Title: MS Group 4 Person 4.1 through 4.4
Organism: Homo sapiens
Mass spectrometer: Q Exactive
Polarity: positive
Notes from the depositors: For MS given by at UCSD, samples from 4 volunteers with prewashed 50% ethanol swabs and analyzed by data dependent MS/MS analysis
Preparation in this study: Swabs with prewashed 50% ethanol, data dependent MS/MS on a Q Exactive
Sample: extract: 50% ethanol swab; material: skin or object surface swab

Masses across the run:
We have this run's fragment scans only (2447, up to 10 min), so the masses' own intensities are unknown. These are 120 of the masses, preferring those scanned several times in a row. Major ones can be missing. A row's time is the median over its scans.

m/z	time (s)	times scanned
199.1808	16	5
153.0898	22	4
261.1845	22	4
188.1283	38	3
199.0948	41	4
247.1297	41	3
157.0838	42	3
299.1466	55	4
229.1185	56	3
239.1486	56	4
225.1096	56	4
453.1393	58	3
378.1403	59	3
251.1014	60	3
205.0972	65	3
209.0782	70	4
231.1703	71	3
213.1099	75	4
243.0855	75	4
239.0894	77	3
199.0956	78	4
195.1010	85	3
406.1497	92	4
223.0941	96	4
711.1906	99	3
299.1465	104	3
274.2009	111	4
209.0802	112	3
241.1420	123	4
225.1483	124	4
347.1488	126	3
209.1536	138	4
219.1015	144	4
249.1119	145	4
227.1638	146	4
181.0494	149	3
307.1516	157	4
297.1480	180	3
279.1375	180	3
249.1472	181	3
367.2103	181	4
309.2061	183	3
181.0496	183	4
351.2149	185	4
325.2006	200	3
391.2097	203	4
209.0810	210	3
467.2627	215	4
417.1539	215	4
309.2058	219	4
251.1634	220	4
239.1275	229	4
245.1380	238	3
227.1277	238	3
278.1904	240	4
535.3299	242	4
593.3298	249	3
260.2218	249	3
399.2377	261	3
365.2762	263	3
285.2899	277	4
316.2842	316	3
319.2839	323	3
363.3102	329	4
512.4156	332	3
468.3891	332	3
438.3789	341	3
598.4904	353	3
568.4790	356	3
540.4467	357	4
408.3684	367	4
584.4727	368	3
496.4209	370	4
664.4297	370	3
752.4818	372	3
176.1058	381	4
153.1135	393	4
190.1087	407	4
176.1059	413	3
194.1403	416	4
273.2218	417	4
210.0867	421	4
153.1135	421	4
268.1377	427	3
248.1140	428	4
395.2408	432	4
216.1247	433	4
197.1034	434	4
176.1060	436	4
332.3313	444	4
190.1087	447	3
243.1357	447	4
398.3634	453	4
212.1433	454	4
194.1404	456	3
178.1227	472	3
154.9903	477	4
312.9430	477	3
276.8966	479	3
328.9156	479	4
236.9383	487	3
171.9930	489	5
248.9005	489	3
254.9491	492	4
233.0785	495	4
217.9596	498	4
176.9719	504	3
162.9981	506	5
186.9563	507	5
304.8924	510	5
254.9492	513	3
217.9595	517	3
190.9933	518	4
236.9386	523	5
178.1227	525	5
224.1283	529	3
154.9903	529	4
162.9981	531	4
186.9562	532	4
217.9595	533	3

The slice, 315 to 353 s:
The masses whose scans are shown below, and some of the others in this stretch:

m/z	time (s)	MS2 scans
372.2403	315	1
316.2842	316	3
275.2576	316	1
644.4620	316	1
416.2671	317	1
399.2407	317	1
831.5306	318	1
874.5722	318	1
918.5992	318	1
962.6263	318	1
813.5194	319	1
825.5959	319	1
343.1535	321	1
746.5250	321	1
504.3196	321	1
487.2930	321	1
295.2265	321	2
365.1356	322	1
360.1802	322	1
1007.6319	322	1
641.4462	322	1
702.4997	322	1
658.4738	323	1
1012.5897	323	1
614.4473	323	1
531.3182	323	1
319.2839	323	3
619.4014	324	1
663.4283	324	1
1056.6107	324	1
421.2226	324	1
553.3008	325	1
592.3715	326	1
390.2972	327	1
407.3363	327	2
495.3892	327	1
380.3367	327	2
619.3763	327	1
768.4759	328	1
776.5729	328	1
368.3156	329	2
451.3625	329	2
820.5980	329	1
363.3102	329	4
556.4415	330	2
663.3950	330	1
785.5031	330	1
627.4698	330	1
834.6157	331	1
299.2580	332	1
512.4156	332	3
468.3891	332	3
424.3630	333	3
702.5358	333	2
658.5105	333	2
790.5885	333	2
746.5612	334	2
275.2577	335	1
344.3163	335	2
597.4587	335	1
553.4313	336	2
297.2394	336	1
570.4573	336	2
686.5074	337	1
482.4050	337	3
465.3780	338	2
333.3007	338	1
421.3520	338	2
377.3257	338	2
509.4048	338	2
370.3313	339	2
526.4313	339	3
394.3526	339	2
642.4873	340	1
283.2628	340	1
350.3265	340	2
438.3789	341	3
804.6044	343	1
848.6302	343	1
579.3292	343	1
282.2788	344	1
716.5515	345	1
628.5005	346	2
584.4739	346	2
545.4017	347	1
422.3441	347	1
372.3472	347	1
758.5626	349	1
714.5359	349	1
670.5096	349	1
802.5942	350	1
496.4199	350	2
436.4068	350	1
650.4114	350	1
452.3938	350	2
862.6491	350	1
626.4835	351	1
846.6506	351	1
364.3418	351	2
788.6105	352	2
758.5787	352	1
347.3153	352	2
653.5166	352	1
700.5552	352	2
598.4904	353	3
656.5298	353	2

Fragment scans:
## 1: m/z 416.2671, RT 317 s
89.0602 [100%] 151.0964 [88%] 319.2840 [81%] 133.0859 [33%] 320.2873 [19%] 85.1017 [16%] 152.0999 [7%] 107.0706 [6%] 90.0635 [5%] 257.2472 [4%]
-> [M+NH4]+ of C18H38O7S; probably 2-[2-(2-dodecoxyethoxy)ethoxy]ethyl hydrogen sulfate, CCCCCCCCCCCCOCCOCCOCCOS(=O)(=O)O or a near isomer. Class: Organic sulfuric acids and derivatives.
Fragment ions: 85.1017 = C6H13+; 89.0602 = C4H9O2+; 107.0706 = C4H11O3+; 133.0859 = C6H13O3+; 151.0964 = C6H15O4+; 319.2840 = C18H39O4+ loss of H3NO3S

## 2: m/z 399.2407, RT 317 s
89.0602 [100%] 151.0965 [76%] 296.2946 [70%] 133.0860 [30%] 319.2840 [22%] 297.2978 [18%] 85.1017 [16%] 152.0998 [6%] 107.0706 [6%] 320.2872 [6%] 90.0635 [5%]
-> Appears at about the same time as scan 1, and together they fit one molecule, C18H38O7S, as [M+NH4]+ there and [M+H]+ here. Tentatively 2-[2-(2-dodecoxyethoxy)ethoxy]ethyl hydrogen sulfate, CCCCCCCCCCCCOCCOCCOCCOS(=O)(=O)O or a related isomer (C18H38O7S, [M+H]+).
Fragment ions: 85.1017 = C6H13+; 89.0602 = C4H9O2+; 107.0706 = C4H11O3+; 133.0860 = C6H13O3+; 151.0965 = C6H15O4+; 319.2840 = C18H39O4+ loss of SO3

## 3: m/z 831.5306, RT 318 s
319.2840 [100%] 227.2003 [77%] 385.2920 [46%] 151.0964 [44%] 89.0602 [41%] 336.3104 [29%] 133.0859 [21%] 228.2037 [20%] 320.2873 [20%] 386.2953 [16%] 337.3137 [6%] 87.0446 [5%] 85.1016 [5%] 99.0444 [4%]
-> Low-mass fragments fit 133.0859 C6H13O3+, 89.0602 C4H9O2+.

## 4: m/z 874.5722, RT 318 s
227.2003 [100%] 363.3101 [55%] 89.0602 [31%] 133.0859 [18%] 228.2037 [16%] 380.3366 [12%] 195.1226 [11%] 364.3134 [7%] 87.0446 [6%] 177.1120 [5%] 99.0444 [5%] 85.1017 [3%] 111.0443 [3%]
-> Tentative composition C42H84NO17+.
Fragment ions: 87.0446 = C4H7O2+; 89.0602 = C4H9O2+; 99.0444 = C5H7O2+; 133.0859 = C6H13O3+; 177.1120 = C8H17O4+; 195.1226 = C8H19O5+; 227.2003 = C14H27O2+; 363.3101 = C20H43O5+

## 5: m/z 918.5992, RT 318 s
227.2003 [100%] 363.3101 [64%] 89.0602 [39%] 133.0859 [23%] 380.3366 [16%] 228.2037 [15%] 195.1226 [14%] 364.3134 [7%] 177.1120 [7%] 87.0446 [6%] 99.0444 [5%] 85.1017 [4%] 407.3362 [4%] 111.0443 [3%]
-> Tentative composition C42H89NNaO18+. Another ion of the same compound would help confirm this.
Fragment ions: 85.1017 = C6H13+; 87.0446 = C4H7O2+; 89.0602 = C4H9O2+; 99.0444 = C5H7O2+; 133.0859 = C6H13O3+; 177.1120 = C8H17O4+; 195.1226 = C8H19O5+; 227.2003 = C14H27O2+; 363.3101 = C20H43O5+

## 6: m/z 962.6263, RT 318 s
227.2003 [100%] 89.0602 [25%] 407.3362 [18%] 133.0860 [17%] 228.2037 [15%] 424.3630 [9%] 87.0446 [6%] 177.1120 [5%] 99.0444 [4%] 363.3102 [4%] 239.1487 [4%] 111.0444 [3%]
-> Tentative composition C44H93NNaO19+. Another ion of the same compound would help confirm this.
Fragment ions: 87.0446 = C4H7O2+; 89.0602 = C4H9O2+; 99.0444 = C5H7O2+; 133.0860 = C6H13O3+; 177.1120 = C8H17O4+; 227.2003 = C14H27O2+; 363.3102 = C20H43O5+; 407.3362 = C22H47O6+

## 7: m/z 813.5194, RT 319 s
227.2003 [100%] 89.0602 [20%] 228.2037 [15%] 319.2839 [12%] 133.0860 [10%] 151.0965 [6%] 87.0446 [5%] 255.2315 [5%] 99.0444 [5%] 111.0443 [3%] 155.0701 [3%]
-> Low-mass fragments fit 133.0860 C6H13O3+, 89.0602 C4H9O2+, 87.0446 C4H7O2+.

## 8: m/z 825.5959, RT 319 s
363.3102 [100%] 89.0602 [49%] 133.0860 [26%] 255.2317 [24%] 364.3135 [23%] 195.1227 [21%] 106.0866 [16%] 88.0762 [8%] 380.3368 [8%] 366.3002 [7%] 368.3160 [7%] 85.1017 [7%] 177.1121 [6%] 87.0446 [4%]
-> Low-mass fragments fit 133.0860 C6H13O3+, 106.0866 C4H12NO2+, 89.0602 C4H9O2+, 88.0762 C4H10NO+, 85.1017 C6H13+.

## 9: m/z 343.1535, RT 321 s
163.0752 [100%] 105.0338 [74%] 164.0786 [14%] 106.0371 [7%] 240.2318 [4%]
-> [M+H]+ of C20H22O5; best candidate, uncertain: Di(propylene glycol) dibenzoate, CC(COCC(C)OC(=O)c1ccccc1)OC(=O)c1ccccc1.
Fragment ions: 105.0338 = C7H5O+; 163.0752 = C10H11O2+
Ranked candidates for C20H22O5 [M+H]+: Di(propylene glycol) dibenzoate, CC(COCC(C)OC(=O)c1ccccc1)OC(=O)c1ccccc1: 61%; 2-(2-benzoyloxypropoxy)propyl benzoate, CC(COC(=O)c1ccccc1)OCC(C)OC(=O)c1ccccc1: 11%; 3-(3-benzoyloxypropoxy)propyl benzoate, O=C(OCCCOCCCOC(=O)c1ccccc1)c1ccccc1: 10%; 2-(1-benzoyloxypropan-2-yloxy)propyl benzoate, CC(COC(=O)c1ccccc1)OC(C)COC(=O)c1ccccc1: 9%; none of these: 9%

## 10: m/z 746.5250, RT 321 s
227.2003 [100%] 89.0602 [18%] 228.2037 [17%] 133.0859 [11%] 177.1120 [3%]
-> [M+NH4]+ of C36H72O14; probably CCCCCCCCCCCC(=O)OCCOCCOCCOCCOCCOCCOCCOCCOCCOCCOCCOCCO or a near isomer.
Fragment ions: 89.0602 = C4H9O2+; 133.0859 = C6H13O3+; 227.2003 = C14H27O2+

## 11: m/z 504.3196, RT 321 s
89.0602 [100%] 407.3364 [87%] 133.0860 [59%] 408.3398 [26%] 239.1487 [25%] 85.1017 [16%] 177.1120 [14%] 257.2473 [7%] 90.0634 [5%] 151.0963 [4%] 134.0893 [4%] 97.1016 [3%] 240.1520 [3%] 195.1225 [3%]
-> [M+NH4]+ of C22H46O9S; probably C12-alkyl-5-ethoxy-sulfate, CCCCCCCCCCCCOCCOCCOCCOCCOCCOS(=O)(=O)O or a near isomer.
Fragment ions: 85.1017 = C6H13+; 89.0602 = C4H9O2+; 133.0860 = C6H13O3+; 151.0963 = C6H15O4+; 177.1120 = C8H17O4+; 239.1487 = C10H23O6+; 257.2473 = C16H33O2+; 407.3364 = C22H47O6+ loss of H3NO3S

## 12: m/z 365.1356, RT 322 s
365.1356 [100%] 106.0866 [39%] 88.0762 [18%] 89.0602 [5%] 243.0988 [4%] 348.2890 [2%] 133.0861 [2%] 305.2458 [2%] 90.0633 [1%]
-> Appears at about the same time as scan 9, and the two masses fit one molecule, C20H22O5, as [M+H]+ there and [M+Na]+ here. The ion is then C20H22NaO5+.

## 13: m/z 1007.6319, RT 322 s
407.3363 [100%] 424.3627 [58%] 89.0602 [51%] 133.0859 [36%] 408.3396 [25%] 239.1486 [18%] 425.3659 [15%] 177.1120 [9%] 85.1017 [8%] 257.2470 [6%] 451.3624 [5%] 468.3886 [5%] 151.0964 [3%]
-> Low-mass fragments fit 133.0859 C6H13O3+, 89.0602 C4H9O2+, 85.1017 C6H13+.

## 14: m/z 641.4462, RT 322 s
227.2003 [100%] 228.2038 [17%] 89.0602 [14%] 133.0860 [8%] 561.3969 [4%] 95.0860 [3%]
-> [M+H]+ of C32H64O12; probably CCCCCCCCCCCC(=O)OCCOCCOCCOCCOCCOCCOCCOCCOCCOCCO or a near isomer. Class: Fatty Acyls.
Fragment ions: 89.0602 = C4H9O2+; 133.0860 = C6H13O3+; 227.2003 = C14H27O2+

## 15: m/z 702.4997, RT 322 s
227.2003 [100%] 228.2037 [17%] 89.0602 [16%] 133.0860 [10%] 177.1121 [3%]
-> [M+NH4]+ of C34H68O13; probably CCCCCCCCCCCC(=O)OCCOCCOCCOCCOCCOCCOCCOCCOCCOCCOCCO or a near isomer.
Fragment ions: 89.0602 = C4H9O2+; 133.0860 = C6H13O3+; 227.2003 = C14H27O2+

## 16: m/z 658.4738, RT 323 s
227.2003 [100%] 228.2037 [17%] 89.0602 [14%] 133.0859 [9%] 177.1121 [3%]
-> Elutes with scan 14, and the two masses fit one molecule, C32H64O12, as [M+H]+ there and [M+NH4]+ here. [M+NH4]+ of C32H64O12; probably CCCCCCCCCCCC(=O)OCCOCCOCCOCCOCCOCCOCCOCCOCCOCCO or a near isomer. Class: Fatty Acyls.
Fragment ions: 89.0602 = C4H9O2+; 133.0859 = C6H13O3+; 227.2003 = C14H27O2+

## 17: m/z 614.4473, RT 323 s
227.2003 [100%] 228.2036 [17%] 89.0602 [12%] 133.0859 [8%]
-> Tentatively CCCCCCCCCCCC(=O)OCCOCCOCCOCCOCCOCCOCCOCCOCCO or a related isomer (C30H60O11, [M+NH4]+).
Fragment ions: 89.0602 = C4H9O2+; 133.0859 = C6H13O3+; 227.2003 = C14H27O2+

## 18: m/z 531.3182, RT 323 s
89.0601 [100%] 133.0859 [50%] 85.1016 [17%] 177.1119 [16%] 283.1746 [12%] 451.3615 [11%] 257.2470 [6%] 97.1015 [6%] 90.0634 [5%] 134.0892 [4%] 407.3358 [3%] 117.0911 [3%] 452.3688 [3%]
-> Tentatively CCCCCCCCCCCCOCCOCCOCCOCCOCCOCCOS(=O)(=O)O or a related isomer (C24H50O10S, [M+H]+).
Fragment ions: 85.1016 = C6H13+; 89.0601 = C4H9O2+; 97.1015 = C7H13+; 133.0859 = C6H13O3+; 177.1119 = C8H17O4+; 257.2470 = C16H33O2+; 283.1746 = C12H27O7+

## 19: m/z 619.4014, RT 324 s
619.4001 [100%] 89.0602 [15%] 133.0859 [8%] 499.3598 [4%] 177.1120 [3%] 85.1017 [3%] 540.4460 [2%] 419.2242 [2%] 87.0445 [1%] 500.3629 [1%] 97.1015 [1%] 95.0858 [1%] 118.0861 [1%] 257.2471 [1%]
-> Elutes with scan 17, and the two masses fit one molecule, C30H60O11, as [M+NH4]+ there and [M+Na]+ here. Tentatively CCCCCCCCCCCC(=O)OCCOCCOCCOCCOCCOCCOCCOCCOCCO or a related isomer (C30H60O11, [M+Na]+). Class: Fatty Acyls. Another ion of the same compound would help confirm this.
Fragment ions: 85.1017 = C6H13+; 87.0445 = C4H7O2+; 89.0602 = C4H9O2+; 95.0858 = C7H11+; 97.1015 = C7H13+; 133.0859 = C6H13O3+; 177.1120 = C8H17O4+; 257.2471 = C16H33O2+; 419.2242 = C18H36NaO9+; 499.3598 = C26H52NaO7+; 619.4001 = precursor

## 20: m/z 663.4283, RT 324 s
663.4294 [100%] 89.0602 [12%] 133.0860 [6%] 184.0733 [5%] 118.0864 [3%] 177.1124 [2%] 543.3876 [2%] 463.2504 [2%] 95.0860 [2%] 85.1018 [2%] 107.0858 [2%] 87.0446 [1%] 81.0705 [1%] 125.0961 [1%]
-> Elutes with scan 14, and the two masses fit one molecule, C32H64O12, as [M+H]+ there and [M+Na]+ here. Going by this scan only: Low-mass fragments fit 133.0860 C6H13O3+, 125.0961 C8H13O+, 118.0864 C5H12NO2+, 107.0858 C8H11+, 95.0860 C7H11+, 89.0602 C4H9O2+, 87.0446 C4H7O2+, 85.1018 C6H13+, 81.0705 C6H9+.

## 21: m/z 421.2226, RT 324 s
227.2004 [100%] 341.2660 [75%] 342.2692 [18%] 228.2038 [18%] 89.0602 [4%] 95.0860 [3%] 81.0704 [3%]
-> Tentatively 2-[2-(2-dodecoxyethoxy)ethoxy]ethyl hydrogen sulfate, CCCCCCCCCCCCOCCOCCOCCOS(=O)(=O)O or a related isomer (C18H38O7S, [M+Na]+). Class: Organic sulfuric acids and derivatives.
Fragment ions: 89.0602 = C4H9O2+; 227.2004 = C14H27O2+; 341.2660 = C18H38NaO4+ loss of SO3

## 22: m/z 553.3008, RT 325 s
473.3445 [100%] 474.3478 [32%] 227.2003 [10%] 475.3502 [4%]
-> Comes out with scan 18, and together they fit one molecule, C24H50O10S, as [M+H]+ there and [M+Na]+ here. Tentatively CCCCCCCCCCCCOCCOCCOCCOCCOCCOCCOS(=O)(=O)O or a related isomer (C24H50O10S, [M+Na]+).
Fragment ions: 227.2003 = C14H27O2+; 473.3445 = C24H50NaO7+ loss of SO3

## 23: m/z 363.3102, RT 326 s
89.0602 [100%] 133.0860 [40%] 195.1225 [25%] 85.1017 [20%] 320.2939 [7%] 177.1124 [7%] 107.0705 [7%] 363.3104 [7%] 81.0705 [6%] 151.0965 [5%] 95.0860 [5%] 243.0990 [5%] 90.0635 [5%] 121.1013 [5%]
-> Tentatively 3,6,9,12-Tetraoxatetracosan-1-ol, CCCCCCCCCCCCOCCOCCOCCOCCO or a related isomer (C20H42O5, [M+H]+). Class: Organooxygen compounds.
Fragment ions: 81.0705 = C6H9+; 85.1017 = C6H13+; 95.0860 = C7H11+; 107.0705 = C4H11O3+; 121.1013 = C9H13+; 151.0965 = C6H15O4+; 195.1225 = C8H19O5+; 363.3104 = precursor
Ranked candidates for C20H42O5 [M+H]+: 3,6,9,12-Tetraoxatetracosan-1-ol, CCCCCCCCCCCCOCCOCCOCCOCCO: 30%; 2-[2-[2-[2-(3-methylundecoxy)ethoxy]ethoxy]ethoxy]ethanol, CCCCCCCCC(C)CCOCCOCCOCCOCCO: 3%; none of these: 67%

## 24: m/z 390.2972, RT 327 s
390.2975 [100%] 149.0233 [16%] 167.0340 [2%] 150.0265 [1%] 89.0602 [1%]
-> Ion formula C22H41NNaO3+; adduct and structure open. Another ion of the same compound would help confirm this.

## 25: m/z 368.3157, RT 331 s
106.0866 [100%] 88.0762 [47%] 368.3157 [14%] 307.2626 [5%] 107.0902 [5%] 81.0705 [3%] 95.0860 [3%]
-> Likely the lipid FA 18:2 amide of diethanolamine (C22H41NO3, [M+H]+).
Fragment ions: 88.0762 = C4H10NO+; 106.0866 = C4H12NO2+; 307.2626 = C20H35O2+ loss of C2H7NO; 368.3157 = precursor

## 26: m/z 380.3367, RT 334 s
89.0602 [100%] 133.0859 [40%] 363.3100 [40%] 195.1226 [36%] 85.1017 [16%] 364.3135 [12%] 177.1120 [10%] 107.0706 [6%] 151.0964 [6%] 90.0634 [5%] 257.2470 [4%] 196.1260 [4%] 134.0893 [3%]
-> Elutes with scan 23, and the two masses fit one molecule, C20H42O5, as [M+H]+ there and [M+NH4]+ here. [M+NH4]+ of C20H42O5; probably 3,6,9,12-Tetraoxatetracosan-1-ol, CCCCCCCCCCCCOCCOCCOCCOCCO or a near isomer.
Fragment ions: 85.1017 = C6H13+; 107.0706 = C4H11O3+; 151.0964 = C6H15O4+; 195.1226 = C8H19O5+; 363.3100 = C20H43O5+ loss of NH3

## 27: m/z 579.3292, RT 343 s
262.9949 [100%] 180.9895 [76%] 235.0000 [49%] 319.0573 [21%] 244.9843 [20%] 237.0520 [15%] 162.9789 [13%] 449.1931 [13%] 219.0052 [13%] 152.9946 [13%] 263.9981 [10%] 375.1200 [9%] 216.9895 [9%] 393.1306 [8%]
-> Tentative composition C28H52O10P+.
Fragment ions: 152.9946 = C3H6O5P+; 162.9789 = C4H4O5P+; 180.9895 = C4H6O6P+; 216.9895 = C7H6O6P+; 219.0052 = C7H8O6P+; 235.0000 = C7H8O7P+; 237.0520 = C8H14O6P+; 244.9843 = C8H6O7P+; 262.9949 = C8H8O8P+; 393.1306 = C16H26O9P+; 449.1931 = C20H34O9P+

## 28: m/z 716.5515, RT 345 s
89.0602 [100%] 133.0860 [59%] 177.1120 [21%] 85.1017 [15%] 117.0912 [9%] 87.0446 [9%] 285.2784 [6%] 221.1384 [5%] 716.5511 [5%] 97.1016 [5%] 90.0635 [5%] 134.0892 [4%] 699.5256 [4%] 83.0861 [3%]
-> Tentatively CCCCCCCCCCCCCCOCCOCCOCCOCCOCCOCCOCCOCCOCCOCCOCCO or a related isomer (C36H74O12, [M+NH4]+).
Fragment ions: 85.1017 = C6H13+; 87.0446 = C4H7O2+; 89.0602 = C4H9O2+; 97.1016 = C7H13+; 117.0912 = C6H13O2+; 133.0860 = C6H13O3+; 177.1120 = C8H17O4+; 221.1384 = C10H21O5+; 285.2784 = C18H37O2+; 699.5256 = C36H75O12+ loss of NH3; 716.5511 = precursor

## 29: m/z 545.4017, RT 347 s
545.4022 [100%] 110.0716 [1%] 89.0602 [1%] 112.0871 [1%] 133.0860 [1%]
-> Ion formula C28H58NaO8+; adduct and structure open. Another ion of the same compound would help confirm this.

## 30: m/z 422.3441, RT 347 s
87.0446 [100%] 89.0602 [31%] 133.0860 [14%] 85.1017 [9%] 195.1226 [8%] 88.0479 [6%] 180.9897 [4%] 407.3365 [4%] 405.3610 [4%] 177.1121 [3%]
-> Low-mass fragments fit 133.0860 C6H13O3+, 89.0602 C4H9O2+, 87.0446 C4H7O2+, 85.1017 C6H13+.

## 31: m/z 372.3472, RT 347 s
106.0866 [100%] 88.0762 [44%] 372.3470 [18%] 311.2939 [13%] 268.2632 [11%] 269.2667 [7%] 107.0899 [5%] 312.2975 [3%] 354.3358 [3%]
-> Tentatively N,N-bis(2-hydroxyethyl)octadecanamide, CCCCCCCCCCCCCCCCCC(=O)N(CCO)CCO or a related isomer (C22H45NO3, [M+H]+).
Fragment ions: 88.0762 = C4H10NO+; 106.0866 = C4H12NO2+; 268.2632 = C17H34NO+; 311.2939 = C20H39O2+ loss of C2H7NO; 372.3470 = precursor

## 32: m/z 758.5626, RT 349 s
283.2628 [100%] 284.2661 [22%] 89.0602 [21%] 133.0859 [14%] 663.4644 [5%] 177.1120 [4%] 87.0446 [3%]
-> Tentatively CCCCCCCCCCCCCCCC(=O)OCCOCCOCCOCCOCCOCCOCCOCCOCCOCCOCCO or a related isomer (C38H76O13, [M+NH4]+).
Fragment ions: 89.0602 = C4H9O2+; 133.0859 = C6H13O3+; 177.1120 = C8H17O4+; 283.2628 = C18H35O2+

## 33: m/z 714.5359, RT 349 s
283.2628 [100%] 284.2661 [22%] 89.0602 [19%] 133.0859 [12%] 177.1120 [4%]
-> [M+NH4]+ of C36H72O12; probably CCCCCCCCCCCCCCCC(=O)OCCOCCOCCOCCOCCOCCOCCOCCOCCOCCO or a near isomer.
Fragment ions: 89.0602 = C4H9O2+; 133.0859 = C6H13O3+; 283.2628 = C18H35O2+

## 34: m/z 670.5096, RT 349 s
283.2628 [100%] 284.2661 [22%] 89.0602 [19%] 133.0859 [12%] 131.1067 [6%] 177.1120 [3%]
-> [M+NH4]+ of C34H68O11; probably CCCCCCCCCCCCCCCC(=O)OCCOCCOCCOCCOCCOCCOCCOCCOCCO or a near isomer.
Fragment ions: 89.0602 = C4H9O2+; 131.1067 = C7H15O2+; 133.0859 = C6H13O3+; 283.2628 = C18H35O2+

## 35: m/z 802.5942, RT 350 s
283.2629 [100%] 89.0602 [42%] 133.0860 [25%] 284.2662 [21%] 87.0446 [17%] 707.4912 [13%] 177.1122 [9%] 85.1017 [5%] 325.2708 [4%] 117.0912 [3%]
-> Low-mass fragments fit 133.0860 C6H13O3+, 89.0602 C4H9O2+, 87.0446 C4H7O2+.

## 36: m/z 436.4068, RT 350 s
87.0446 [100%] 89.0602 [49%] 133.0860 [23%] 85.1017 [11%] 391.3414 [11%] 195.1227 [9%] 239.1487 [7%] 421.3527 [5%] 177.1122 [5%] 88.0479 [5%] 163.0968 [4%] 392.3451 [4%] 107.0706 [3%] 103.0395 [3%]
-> Low-mass fragments fit 133.0860 C6H13O3+, 89.0602 C4H9O2+, 87.0446 C4H7O2+, 85.1017 C6H13+.

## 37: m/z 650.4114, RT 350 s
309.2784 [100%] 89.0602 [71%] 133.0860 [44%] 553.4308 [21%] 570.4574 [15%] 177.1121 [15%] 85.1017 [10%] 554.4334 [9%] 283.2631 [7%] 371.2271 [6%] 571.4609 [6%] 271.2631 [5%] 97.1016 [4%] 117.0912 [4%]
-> Tentatively CCCCCCCCCCCCCOCCOCCOCCOCCOCCOCCOCCOCCOS(=O)(=O)O or a related isomer (C29H60O12S, [M+NH4]+).
Fragment ions: 85.1017 = C6H13+; 89.0602 = C4H9O2+; 97.1016 = C7H13+; 117.0912 = C6H13O2+; 133.0860 = C6H13O3+; 177.1121 = C8H17O4+; 271.2631 = C17H35O2+; 283.2631 = C18H35O2+; 309.2784 = C20H37O2+; 371.2271 = C16H35O9+; 553.4308 = C29H61O9+ loss of H3NO3S
Ranked candidates for C29H60O12S [M+NH4]+: CCCCCCCCCCCCCOCCOCCOCCOCCOCCOCCOCCOCCOS(=O)(=O)O: 40%; none of these: 60%

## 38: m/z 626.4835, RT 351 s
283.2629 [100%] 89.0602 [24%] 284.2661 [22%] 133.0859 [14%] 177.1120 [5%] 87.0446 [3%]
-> [M+NH4]+ of C32H64O10; probably CCCCCCCCCCCCCCCC(=O)OCCOCCOCCOCCOCCOCCOCCOCCO or a near isomer.
Fragment ions: 89.0602 = C4H9O2+; 133.0859 = C6H13O3+; 177.1120 = C8H17O4+; 283.2629 = C18H35O2+

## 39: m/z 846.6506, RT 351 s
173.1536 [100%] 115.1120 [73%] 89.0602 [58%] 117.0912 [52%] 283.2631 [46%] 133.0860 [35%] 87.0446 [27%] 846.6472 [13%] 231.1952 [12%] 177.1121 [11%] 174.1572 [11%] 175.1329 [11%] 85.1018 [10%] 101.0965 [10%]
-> Likely formula C43H88O14 ([M+NH4]+, ion C43H92NO14+).
Fragment ions: 85.1018 = C6H13+; 87.0446 = C4H7O2+; 89.0602 = C4H9O2+; 101.0965 = C6H13O+; 115.1120 = C7H15O+; 117.0912 = C6H13O2+; 133.0860 = C6H13O3+; 173.1536 = C10H21O2+; 175.1329 = C9H19O3+; 177.1121 = C8H17O4+; 231.1952 = C13H27O3+; 283.2631 = C18H35O2+; 846.6472 = precursor
Ranked candidates for C43H88O14 [M+NH4]+: CCCCOC(C)COC(C)COC(C)COC(C)COC(C)COC(C)COC(C)COC(C)COC(C)COC(C)COC(C)COC(C)COC(C)CO: 5%; CCCCOCC(C)OCC(C)OCC(C)OCC(C)OCC(C)OCC(C)OCC(C)OCC(C)OCC(C)OCC(C)OCC(C)OCC(C)OCC(C)O (in silico): 4%; CCCCOCCCOCCCOCCCOCCCOCCCOCCCOCCCOCCCOCCCOCCCOCCCOCCCOCCCO: 3%; none of these: 88%

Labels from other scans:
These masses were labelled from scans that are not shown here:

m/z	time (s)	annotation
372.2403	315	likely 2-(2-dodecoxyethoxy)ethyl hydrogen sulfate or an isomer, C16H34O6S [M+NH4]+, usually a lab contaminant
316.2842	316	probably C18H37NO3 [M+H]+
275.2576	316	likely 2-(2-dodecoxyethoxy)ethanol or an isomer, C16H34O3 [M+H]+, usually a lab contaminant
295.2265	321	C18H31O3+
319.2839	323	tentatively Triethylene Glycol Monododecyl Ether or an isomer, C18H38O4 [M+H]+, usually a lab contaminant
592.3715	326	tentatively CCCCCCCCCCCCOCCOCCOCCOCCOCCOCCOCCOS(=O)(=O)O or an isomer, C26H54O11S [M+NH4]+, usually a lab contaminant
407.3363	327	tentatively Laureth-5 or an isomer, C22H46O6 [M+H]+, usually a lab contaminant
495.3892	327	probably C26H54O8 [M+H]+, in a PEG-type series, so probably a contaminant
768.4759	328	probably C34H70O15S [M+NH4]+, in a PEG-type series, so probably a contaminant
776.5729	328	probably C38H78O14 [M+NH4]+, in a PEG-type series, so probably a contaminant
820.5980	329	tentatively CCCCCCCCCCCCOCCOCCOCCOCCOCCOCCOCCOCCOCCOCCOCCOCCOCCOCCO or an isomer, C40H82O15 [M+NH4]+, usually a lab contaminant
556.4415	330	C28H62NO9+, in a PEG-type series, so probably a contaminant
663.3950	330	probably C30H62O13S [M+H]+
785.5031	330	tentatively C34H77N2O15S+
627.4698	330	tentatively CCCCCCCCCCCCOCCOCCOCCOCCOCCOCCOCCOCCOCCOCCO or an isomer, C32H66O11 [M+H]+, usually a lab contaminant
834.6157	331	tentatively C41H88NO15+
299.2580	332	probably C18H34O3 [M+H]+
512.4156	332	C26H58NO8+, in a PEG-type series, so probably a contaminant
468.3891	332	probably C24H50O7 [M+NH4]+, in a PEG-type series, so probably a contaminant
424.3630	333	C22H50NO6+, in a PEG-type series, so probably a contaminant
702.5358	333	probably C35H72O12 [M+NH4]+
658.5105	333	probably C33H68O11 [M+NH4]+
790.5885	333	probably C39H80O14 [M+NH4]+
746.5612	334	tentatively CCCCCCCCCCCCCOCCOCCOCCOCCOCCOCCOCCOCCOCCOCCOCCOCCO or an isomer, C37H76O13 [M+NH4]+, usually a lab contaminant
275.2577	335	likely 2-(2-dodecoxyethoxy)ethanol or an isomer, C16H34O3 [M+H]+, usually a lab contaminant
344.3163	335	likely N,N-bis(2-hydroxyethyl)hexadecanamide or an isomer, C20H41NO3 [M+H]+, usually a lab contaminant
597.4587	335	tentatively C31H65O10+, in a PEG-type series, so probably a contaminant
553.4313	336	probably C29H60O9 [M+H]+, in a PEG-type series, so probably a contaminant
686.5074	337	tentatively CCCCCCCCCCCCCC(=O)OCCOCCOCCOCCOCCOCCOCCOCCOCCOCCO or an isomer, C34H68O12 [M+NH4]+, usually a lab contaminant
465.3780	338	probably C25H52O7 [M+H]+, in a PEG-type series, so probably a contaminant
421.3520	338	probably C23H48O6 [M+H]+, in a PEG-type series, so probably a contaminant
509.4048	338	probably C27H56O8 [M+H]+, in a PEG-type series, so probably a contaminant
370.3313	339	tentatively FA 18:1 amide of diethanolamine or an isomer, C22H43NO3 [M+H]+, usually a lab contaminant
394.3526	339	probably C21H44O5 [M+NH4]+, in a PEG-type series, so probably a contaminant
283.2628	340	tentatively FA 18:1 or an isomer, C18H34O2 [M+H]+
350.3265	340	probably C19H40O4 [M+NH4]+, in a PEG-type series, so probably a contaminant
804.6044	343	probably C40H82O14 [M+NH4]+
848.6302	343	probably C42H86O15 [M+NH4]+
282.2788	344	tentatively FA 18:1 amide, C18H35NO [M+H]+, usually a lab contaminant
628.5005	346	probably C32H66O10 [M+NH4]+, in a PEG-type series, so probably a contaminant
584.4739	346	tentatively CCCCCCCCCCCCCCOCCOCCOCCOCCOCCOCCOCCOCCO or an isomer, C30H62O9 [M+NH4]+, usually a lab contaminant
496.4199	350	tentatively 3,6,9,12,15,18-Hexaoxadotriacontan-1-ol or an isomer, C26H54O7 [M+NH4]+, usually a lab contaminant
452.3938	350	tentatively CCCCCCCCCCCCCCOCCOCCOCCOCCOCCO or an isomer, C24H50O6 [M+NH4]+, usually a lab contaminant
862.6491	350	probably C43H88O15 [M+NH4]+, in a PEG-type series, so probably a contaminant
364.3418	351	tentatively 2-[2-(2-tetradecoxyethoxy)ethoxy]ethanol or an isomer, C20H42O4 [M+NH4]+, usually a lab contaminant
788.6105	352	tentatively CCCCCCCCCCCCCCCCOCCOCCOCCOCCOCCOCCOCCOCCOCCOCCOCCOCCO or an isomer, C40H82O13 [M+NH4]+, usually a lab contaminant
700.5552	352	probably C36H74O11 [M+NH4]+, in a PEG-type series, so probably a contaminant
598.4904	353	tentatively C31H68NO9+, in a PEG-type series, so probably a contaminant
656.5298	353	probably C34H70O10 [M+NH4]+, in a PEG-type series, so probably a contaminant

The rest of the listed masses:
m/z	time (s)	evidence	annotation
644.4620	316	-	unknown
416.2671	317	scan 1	likely 2-[2-(2-dodecoxyethoxy)ethoxy]ethyl hydrogen sulfate or an isomer, C18H38O7S [M+NH4]+, usually a lab contaminant
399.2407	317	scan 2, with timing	probably [M+H]+ of the molecule that gives 416.2671 (C18H38O7S), usually a lab contaminant
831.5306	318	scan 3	unknown
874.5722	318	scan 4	tentatively C42H84NO17+
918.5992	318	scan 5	tentatively C42H89NNaO18+
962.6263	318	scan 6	tentatively C44H93NNaO19+
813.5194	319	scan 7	unknown
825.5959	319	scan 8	unknown
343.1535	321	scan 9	tentatively Di(propylene glycol) dibenzoate, C20H22O5 [M+H]+, usually a lab contaminant
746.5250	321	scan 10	likely CCCCCCCCCCCC(=O)OCCOCCOCCOCCOCCOCCOCCOCCOCCOCCOCCOCCO or an isomer, C36H72O14 [M+NH4]+, usually a lab contaminant
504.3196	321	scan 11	likely C12-alkyl-5-ethoxy-sulfate or an isomer, C22H46O9S [M+NH4]+, usually a lab contaminant
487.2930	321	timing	probably [M+H]+ of the molecule that gives 504.3196 (likely C12-alkyl-5-ethoxy-sulfate or an isomer), usually a lab contaminant
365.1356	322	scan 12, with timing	probably [M+Na]+ of the molecule that gives 343.1535 (tentatively Di(propylene glycol) dibenzoate), usually a lab contaminant
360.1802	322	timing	probably [M+NH4]+ of the molecule that gives 343.1535 (tentatively Di(propylene glycol) dibenzoate), usually a lab contaminant
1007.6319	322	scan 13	unknown
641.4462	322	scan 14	likely CCCCCCCCCCCC(=O)OCCOCCOCCOCCOCCOCCOCCOCCOCCOCCO or an isomer, C32H64O12 [M+H]+, usually a lab contaminant
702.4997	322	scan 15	likely CCCCCCCCCCCC(=O)OCCOCCOCCOCCOCCOCCOCCOCCOCCOCCOCCO or an isomer, C34H68O13 [M+NH4]+, usually a lab contaminant
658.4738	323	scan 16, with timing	probably [M+NH4]+ of the molecule that gives 641.4462 (C32H64O12), usually a lab contaminant
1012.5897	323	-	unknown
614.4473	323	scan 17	tentatively CCCCCCCCCCCC(=O)OCCOCCOCCOCCOCCOCCOCCOCCOCCO or an isomer, C30H60O11 [M+NH4]+, usually a lab contaminant
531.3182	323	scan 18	tentatively CCCCCCCCCCCCOCCOCCOCCOCCOCCOCCOS(=O)(=O)O or an isomer, C24H50O10S [M+H]+, usually a lab contaminant
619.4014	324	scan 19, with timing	probably [M+Na]+ of the molecule that gives 614.4473 (tentatively CCCCCCCCCCCC(=O)OCCOCCOCCOCCOCCOCCOCCOCCOCCO or an isomer), usually a lab contaminant
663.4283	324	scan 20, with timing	probably [M+Na]+ of the molecule that gives 641.4462 (C32H64O12), usually a lab contaminant
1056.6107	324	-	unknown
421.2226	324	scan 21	tentatively 2-[2-(2-dodecoxyethoxy)ethoxy]ethyl hydrogen sulfate or an isomer, C18H38O7S [M+Na]+, usually a lab contaminant
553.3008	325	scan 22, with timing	probably [M+Na]+ of the molecule that gives 531.3182 (tentatively CCCCCCCCCCCCOCCOCCOCCOCCOCCOCCOS(=O)(=O)O or an isomer), usually a lab contaminant
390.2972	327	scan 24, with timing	probably [M+Na]+ of the molecule that gives 368.3156 (likely FA 18:2 amide of diethanolamine), usually a lab contaminant
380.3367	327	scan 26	likely 3,6,9,12-Tetraoxatetracosan-1-ol or an isomer, C20H42O5 [M+NH4]+, usually a lab contaminant
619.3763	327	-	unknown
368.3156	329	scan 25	likely FA 18:2 amide of diethanolamine, C22H41NO3 [M+H]+, usually a lab contaminant
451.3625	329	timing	probably [M+H]+ of the molecule that gives 468.3891 (C24H50O7), in a PEG-type series, so probably a contaminant
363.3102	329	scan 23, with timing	probably [M+H]+ of the molecule that gives 380.3367 (likely 3,6,9,12-Tetraoxatetracosan-1-ol or an isomer), usually a lab contaminant
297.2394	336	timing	probably [M+Na]+ of the molecule that gives 275.2577 (likely 2-(2-dodecoxyethoxy)ethanol or an isomer), usually a lab contaminant
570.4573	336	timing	probably [M+NH4]+ of the molecule that gives 553.4313 (C29H60O9), in a PEG-type series, so probably a contaminant
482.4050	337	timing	probably [M+NH4]+ of the molecule that gives 465.3780 (C25H52O7), in a PEG-type series, so probably a contaminant
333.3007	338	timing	probably [M+H]+ of the molecule that gives 350.3265 (C19H40O4), in a PEG-type series, so probably a contaminant
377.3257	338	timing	probably [M+H]+ of the molecule that gives 394.3526 (C21H44O5), in a PEG-type series, so probably a contaminant
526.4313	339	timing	probably [M+NH4]+ of the molecule that gives 509.4048 (C27H56O8), in a PEG-type series, so probably a contaminant
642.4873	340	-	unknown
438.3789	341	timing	probably [M+NH4]+ of the molecule that gives 421.3520 (C23H48O6), in a PEG-type series, so probably a contaminant
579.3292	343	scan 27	tentatively C28H52O10P+
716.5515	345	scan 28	tentatively CCCCCCCCCCCCCCOCCOCCOCCOCCOCCOCCOCCOCCOCCOCCOCCO or an isomer, C36H74O12 [M+NH4]+, usually a lab contaminant
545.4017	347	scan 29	probably C28H58NaO8+
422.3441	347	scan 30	unknown
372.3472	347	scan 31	tentatively N,N-bis(2-hydroxyethyl)octadecanamide or an isomer, C22H45NO3 [M+H]+, usually a lab contaminant
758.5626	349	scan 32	tentatively CCCCCCCCCCCCCCCC(=O)OCCOCCOCCOCCOCCOCCOCCOCCOCCOCCOCCO or an isomer, C38H76O13 [M+NH4]+, usually a lab contaminant
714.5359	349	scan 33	likely CCCCCCCCCCCCCCCC(=O)OCCOCCOCCOCCOCCOCCOCCOCCOCCOCCO or an isomer, C36H72O12 [M+NH4]+, usually a lab contaminant
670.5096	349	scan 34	likely CCCCCCCCCCCCCCCC(=O)OCCOCCOCCOCCOCCOCCOCCOCCOCCO or an isomer, C34H68O11 [M+NH4]+, usually a lab contaminant
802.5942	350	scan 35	unknown
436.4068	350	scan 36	unknown
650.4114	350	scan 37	tentatively CCCCCCCCCCCCCOCCOCCOCCOCCOCCOCCOCCOCCOS(=O)(=O)O or an isomer, C29H60O12S [M+NH4]+, usually a lab contaminant
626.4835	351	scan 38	likely CCCCCCCCCCCCCCCC(=O)OCCOCCOCCOCCOCCOCCOCCOCCO or an isomer, C32H64O10 [M+NH4]+, usually a lab contaminant
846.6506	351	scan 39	probably C43H88O14 [M+NH4]+
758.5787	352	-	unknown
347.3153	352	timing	probably [M+H]+ of the molecule that gives 364.3418 (tentatively 2-[2-(2-tetradecoxyethoxy)ethoxy]ethanol or an isomer), usually a lab contaminant
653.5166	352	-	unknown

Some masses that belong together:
- At 317 s, 2 masses probably come from one molecule, likely 2-[2-(2-dodecoxyethoxy)ethoxy]ethyl hydrogen sulfate or an isomer (C18H38O7S), usually a lab contaminant: 416.2671 [M+NH4]+ and 399.2407 [M+H]+.
- At 321 s, 3 masses probably come from one molecule, tentatively Di(propylene glycol) dibenzoate (C20H22O5), usually a lab contaminant: 343.1535 [M+H]+, 365.1356 [M+Na]+ and 360.1802 [M+NH4]+.
- At 321 s, 2 masses probably come from one molecule, likely C12-alkyl-5-ethoxy-sulfate or an isomer (C22H46O9S), usually a lab contaminant: 504.3196 [M+NH4]+ and 487.2930 [M+H]+.
- At 322 s, 3 masses probably come from one molecule, likely CCCCCCCCCCCC(=O)OCCOCCOCCOCCOCCOCCOCCOCCOCCOCCO or an isomer (C32H64O12), usually a lab contaminant: 641.4462 [M+H]+, 663.4283 [M+Na]+ and 658.4738 [M+NH4]+.
- At 323 s, 2 masses probably come from one molecule, tentatively CCCCCCCCCCCC(=O)OCCOCCOCCOCCOCCOCCOCCOCCOCCO or an isomer (C30H60O11), usually a lab contaminant: 614.4473 [M+NH4]+ and 619.4014 [M+Na]+.
- At 323 s, 2 masses probably come from one molecule, tentatively CCCCCCCCCCCCOCCOCCOCCOCCOCCOCCOS(=O)(=O)O or an isomer (C24H50O10S), usually a lab contaminant: 531.3182 [M+H]+ and 553.3008 [M+Na]+.
- At 327 s, 2 masses probably come from one molecule, likely 3,6,9,12-Tetraoxatetracosan-1-ol or an isomer (C20H42O5), usually a lab contaminant: 380.3367 [M+NH4]+ and 363.3102 [M+H]+.
- At 329 s, 2 masses probably come from one molecule, likely FA 18:2 amide of diethanolamine (C22H41NO3), usually a lab contaminant: 368.3156 [M+H]+ and 390.2972 [M+Na]+.
- At 332 s, 2 masses probably come from one molecule, C24H50O7, in a PEG-type series, so probably a contaminant: 468.3891 [M+NH4]+ and 451.3625 [M+H]+.
- At 335 s, 2 masses probably come from one molecule, likely 2-(2-dodecoxyethoxy)ethanol or an isomer (C16H34O3), usually a lab contaminant: 275.2577 [M+H]+ and 297.2394 [M+Na]+.
- At 336 s, 2 masses probably come from one molecule, C29H60O9, in a PEG-type series, so probably a contaminant: 553.4313 [M+H]+ and 570.4573 [M+NH4]+.
- At 338 s, 2 masses probably come from one molecule, C25H52O7, in a PEG-type series, so probably a contaminant: 465.3780 [M+H]+ and 482.4050 [M+NH4]+.
- At 338 s, 2 masses probably come from one molecule, C23H48O6, in a PEG-type series, so probably a contaminant: 421.3520 [M+H]+ and 438.3789 [M+NH4]+.
- At 338 s, 2 masses probably come from one molecule, C27H56O8, in a PEG-type series, so probably a contaminant: 509.4048 [M+H]+ and 526.4313 [M+NH4]+.
- At 339 s, 2 masses probably come from one molecule, C21H44O5, in a PEG-type series, so probably a contaminant: 394.3526 [M+NH4]+ and 377.3257 [M+H]+.
- At 340 s, 2 masses probably come from one molecule, C19H40O4, in a PEG-type series, so probably a contaminant: 350.3265 [M+NH4]+ and 333.3007 [M+H]+.
- At 351 s, 2 masses probably come from one molecule, tentatively 2-[2-(2-tetradecoxyethoxy)ethoxy]ethanol or an isomer (C20H42O4), usually a lab contaminant: 364.3418 [M+NH4]+ and 347.3153 [M+H]+.